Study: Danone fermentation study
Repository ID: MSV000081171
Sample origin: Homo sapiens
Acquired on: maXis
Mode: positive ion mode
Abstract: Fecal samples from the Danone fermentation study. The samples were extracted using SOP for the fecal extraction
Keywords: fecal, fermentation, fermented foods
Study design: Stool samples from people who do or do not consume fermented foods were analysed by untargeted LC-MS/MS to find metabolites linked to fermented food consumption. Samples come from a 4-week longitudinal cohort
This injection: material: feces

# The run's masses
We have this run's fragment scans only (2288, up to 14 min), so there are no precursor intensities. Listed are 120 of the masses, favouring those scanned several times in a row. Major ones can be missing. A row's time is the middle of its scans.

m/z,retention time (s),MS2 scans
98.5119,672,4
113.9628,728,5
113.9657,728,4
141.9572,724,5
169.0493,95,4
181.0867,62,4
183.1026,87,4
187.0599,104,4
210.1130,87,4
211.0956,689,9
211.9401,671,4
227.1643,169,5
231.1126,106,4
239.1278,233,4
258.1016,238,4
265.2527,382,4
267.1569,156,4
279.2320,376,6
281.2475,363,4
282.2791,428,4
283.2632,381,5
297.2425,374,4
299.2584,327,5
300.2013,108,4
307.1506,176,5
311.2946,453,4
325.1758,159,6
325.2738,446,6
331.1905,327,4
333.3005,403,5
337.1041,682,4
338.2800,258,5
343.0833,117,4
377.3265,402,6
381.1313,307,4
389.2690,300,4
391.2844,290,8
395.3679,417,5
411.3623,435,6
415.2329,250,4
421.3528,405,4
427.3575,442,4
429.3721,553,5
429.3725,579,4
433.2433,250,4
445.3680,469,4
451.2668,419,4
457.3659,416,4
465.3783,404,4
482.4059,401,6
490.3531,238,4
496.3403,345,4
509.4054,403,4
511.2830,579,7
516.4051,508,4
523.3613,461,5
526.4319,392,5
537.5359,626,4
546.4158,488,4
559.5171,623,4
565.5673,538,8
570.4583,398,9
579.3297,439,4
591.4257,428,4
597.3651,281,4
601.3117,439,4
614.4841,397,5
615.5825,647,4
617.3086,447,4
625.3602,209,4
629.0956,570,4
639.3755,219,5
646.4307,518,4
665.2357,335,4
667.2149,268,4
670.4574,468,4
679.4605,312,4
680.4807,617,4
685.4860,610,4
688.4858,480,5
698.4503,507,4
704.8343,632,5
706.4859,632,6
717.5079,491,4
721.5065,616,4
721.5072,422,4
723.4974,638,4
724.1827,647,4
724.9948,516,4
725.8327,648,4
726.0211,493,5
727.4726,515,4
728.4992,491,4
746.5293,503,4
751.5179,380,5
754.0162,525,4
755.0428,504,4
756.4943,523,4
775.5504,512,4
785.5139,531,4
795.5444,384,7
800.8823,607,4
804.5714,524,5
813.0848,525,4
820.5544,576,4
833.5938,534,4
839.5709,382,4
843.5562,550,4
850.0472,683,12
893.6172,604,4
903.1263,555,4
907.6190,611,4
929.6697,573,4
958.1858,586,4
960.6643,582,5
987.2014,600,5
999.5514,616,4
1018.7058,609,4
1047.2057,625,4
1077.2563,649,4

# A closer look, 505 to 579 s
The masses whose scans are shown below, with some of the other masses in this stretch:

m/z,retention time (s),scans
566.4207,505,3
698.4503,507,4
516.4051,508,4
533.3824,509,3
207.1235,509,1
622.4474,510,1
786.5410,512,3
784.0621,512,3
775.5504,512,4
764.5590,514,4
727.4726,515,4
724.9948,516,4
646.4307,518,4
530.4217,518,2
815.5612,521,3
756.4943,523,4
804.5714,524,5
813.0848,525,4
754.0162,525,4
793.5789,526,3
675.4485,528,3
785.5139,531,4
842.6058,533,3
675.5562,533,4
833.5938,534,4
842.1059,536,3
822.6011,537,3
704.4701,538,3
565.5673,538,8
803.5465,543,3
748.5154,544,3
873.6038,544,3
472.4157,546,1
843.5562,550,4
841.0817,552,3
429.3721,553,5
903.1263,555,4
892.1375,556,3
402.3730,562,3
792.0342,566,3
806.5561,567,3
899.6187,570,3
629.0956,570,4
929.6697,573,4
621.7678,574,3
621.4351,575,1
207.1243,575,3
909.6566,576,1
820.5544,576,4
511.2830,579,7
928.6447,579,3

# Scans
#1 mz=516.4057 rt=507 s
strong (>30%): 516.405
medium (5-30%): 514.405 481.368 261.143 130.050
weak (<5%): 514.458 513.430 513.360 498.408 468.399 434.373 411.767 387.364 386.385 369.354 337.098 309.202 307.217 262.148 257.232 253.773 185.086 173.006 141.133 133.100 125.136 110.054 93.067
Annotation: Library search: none. Formula: undetermined. Precursor loses H2O + NH3 to 481.368. By mass alone: 130.050 C5H8NO3+.

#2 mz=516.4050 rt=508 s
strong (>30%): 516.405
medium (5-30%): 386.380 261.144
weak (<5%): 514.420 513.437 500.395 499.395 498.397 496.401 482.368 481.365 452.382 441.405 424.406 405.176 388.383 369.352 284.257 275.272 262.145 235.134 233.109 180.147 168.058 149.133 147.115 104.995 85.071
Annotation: Best ion formula, uncertain: C32H54NO4+.

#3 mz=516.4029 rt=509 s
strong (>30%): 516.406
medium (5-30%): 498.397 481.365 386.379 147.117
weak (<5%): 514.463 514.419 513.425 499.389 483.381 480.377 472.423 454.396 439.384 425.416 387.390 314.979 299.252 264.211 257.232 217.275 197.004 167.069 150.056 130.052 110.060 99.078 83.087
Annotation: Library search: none. Formula: undetermined. Precursor loses H2O + NH3 to 481.365. By mass alone: 147.117 C11H15+, 110.060 C6H8NO+.

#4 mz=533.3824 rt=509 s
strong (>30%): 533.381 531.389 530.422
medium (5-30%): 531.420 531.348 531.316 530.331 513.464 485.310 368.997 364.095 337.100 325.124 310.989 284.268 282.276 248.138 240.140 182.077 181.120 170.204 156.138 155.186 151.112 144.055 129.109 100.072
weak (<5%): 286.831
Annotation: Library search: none. Formula: undetermined. By mass alone: 156.138 C9H18NO+.

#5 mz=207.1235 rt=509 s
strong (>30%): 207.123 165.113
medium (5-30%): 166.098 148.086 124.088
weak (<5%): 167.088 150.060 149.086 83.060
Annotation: Composition C10H15N4O+; not identified further. Estimated probability 1.00.
Peaks: 207.123 precursor; 166.098 C8H12N3O+ loss of C2H3N; 165.113 C8H13N4+ loss of C2H2O; 148.086 C8H10N3+ loss of C2H5NO; 83.060 C4H7N2+

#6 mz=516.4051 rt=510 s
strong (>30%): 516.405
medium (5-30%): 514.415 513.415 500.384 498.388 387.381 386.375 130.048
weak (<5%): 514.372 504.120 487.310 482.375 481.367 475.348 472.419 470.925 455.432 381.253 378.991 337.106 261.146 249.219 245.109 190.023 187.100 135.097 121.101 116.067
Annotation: Best ion formula, uncertain: C32H54NO4+.

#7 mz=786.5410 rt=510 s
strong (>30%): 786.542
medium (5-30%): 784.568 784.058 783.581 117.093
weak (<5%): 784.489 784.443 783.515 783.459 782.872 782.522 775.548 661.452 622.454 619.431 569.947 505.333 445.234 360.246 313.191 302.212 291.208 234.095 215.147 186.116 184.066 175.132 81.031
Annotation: Best ion formula, uncertain: C46H77NO7P+. This scan alone may not settle the call.

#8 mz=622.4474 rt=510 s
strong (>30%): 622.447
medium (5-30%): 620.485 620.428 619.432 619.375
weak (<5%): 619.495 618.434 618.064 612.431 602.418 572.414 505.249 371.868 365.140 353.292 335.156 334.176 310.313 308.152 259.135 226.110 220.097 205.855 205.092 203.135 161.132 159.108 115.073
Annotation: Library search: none. Formula: undetermined. By mass alone: 161.132 C12H17+.

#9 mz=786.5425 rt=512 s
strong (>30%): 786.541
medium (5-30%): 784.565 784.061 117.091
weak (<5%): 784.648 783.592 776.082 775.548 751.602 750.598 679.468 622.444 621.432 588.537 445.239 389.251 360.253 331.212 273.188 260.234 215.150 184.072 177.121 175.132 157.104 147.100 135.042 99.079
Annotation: Best ion formula, uncertain: C46H77NO7P+. This scan alone may not settle the call.

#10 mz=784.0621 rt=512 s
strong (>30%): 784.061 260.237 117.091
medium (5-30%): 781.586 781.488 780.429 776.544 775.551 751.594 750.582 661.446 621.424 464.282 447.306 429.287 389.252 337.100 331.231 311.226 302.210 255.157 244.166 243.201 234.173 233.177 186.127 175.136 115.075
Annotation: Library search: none. Formula: undetermined. By mass alone: 117.091 C6H13O2+, 115.075 C6H11O2+.

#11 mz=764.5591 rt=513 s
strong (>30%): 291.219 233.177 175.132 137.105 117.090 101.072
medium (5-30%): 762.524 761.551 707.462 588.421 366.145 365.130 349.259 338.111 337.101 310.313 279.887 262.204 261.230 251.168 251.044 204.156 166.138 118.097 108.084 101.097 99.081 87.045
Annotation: Tentatively the lipid PC O-36:6 (C44H78NO7P, [M+H]+). This scan alone may not settle the call. Estimated probability 0.69.
Peaks: 366.145 C18H25NO5P+; 365.130 C22H22O3P+; 349.259 C21H35NO3+•; 291.219 C18H29NO2+•; 233.177 C15H23NO+•; 175.132 C9H19O3+; 117.090 C6H13O2+; 99.081 C6H11O+; 87.045 C4H7O2+

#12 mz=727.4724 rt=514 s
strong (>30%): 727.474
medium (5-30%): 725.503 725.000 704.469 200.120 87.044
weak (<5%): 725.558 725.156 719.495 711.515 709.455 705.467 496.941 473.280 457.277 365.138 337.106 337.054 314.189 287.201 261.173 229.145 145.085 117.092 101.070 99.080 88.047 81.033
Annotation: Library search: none. Formula: undetermined. By mass alone: 99.080 C6H11O+, 87.044 C4H7O2+.

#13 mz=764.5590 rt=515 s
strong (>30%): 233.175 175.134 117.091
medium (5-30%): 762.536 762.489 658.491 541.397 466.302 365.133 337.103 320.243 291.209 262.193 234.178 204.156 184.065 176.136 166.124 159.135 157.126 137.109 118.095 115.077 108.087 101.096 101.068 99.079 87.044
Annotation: Best ion formula, uncertain: C44H79NO7P+. This scan alone may not settle the call.

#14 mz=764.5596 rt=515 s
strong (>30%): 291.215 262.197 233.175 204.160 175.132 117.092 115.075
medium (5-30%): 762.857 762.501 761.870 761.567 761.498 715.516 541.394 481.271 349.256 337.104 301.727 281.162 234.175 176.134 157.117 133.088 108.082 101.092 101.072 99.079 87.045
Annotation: Tentatively the lipid PC O-36:6 (C44H78NO7P, [M+H]+). This scan alone may not settle the call. Estimated probability 0.69.
Peaks: 481.271 C26H42O6P+; 281.162 C15H23NO4+•; 233.175 C12H25O4+; 204.160 C10H22NO3+; 175.132 C9H19O3+; 117.092 C6H13O2+; 115.075 C6H11O2+; 99.079 C6H11O+

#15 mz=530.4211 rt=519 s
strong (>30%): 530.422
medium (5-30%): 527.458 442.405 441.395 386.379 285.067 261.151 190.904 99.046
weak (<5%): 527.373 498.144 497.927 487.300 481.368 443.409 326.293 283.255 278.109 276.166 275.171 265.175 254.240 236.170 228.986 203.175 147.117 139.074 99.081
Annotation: Best ion formula, uncertain: C33H56NO4+.

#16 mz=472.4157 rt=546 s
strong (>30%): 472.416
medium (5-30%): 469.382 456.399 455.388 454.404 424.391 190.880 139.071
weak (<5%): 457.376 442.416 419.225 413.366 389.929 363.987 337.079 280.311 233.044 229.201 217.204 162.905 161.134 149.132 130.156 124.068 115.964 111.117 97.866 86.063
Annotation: Best ion formula, uncertain: C31H54NO2+.

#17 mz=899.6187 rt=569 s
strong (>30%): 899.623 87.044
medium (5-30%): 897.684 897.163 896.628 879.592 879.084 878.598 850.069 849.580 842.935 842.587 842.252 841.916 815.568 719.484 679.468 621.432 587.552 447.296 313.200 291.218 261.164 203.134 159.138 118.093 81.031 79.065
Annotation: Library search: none. Formula: undetermined. By mass alone: 159.138 C9H19O2+, 87.044 C4H7O2+.

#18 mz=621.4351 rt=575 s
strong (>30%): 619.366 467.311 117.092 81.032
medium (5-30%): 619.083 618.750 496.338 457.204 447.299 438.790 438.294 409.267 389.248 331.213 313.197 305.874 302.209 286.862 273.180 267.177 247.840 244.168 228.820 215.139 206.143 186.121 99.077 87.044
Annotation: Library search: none. Formula: undetermined. By mass alone: 87.044 C4H7O2+.

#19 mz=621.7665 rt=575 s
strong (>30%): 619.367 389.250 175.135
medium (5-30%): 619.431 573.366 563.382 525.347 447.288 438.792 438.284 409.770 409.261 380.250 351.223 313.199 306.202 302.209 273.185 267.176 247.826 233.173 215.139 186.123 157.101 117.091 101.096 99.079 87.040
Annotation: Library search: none. Formula: undetermined. By mass alone: 157.101 C12H13+, 117.091 C6H13O2+, 101.096 C6H13O+.

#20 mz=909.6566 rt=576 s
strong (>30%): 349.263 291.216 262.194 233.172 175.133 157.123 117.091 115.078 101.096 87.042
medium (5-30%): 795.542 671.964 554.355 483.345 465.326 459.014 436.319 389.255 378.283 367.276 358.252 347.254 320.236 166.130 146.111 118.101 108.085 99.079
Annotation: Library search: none. Formula: undetermined. By mass alone: 117.091 C6H13O2+, 101.096 C6H13O+.

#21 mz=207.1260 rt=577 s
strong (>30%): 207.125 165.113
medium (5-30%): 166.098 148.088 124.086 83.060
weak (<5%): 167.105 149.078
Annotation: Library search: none. Formula: undetermined.

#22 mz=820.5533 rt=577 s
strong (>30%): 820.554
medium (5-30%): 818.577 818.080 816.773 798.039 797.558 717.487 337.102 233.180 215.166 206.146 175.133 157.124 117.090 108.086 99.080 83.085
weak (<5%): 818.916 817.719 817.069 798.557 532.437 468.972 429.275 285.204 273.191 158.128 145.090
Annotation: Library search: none. Formula: undetermined. By mass alone: 99.080 C6H11O+, 83.085 C6H11+.

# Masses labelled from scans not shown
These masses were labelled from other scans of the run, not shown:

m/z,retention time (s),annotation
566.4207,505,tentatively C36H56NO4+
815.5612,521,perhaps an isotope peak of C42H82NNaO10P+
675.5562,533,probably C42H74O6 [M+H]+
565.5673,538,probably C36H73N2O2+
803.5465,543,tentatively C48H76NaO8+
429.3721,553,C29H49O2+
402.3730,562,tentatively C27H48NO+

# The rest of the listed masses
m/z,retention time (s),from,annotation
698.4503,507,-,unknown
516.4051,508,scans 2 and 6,tentatively C32H54NO4+
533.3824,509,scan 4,unknown
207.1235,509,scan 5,C10H15N4O+
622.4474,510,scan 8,unknown
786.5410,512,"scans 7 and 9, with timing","tentatively C46H77NO7P+, though it may just be [M+Na]+ of the molecule that gives 764.5590 (tentatively PC O-36:6)"
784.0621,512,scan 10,unknown
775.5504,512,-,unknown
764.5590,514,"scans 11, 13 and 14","tentatively PC O-36:6, C44H78NO7P [M+H]+"
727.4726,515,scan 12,unknown
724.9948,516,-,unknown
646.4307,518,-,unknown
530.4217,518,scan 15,tentatively C33H56NO4+
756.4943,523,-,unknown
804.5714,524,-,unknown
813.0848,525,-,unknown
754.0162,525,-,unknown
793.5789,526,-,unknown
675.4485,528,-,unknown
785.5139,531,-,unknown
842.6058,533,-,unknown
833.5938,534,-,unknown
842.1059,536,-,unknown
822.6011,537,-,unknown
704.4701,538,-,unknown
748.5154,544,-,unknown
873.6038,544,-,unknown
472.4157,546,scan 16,tentatively C31H54NO2+
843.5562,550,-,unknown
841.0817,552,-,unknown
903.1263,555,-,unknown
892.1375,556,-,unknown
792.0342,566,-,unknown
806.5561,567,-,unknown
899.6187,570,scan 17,unknown
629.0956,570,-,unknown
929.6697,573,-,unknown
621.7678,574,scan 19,unknown
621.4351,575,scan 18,unknown
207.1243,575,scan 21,unknown
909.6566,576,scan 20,unknown
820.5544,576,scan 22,unknown
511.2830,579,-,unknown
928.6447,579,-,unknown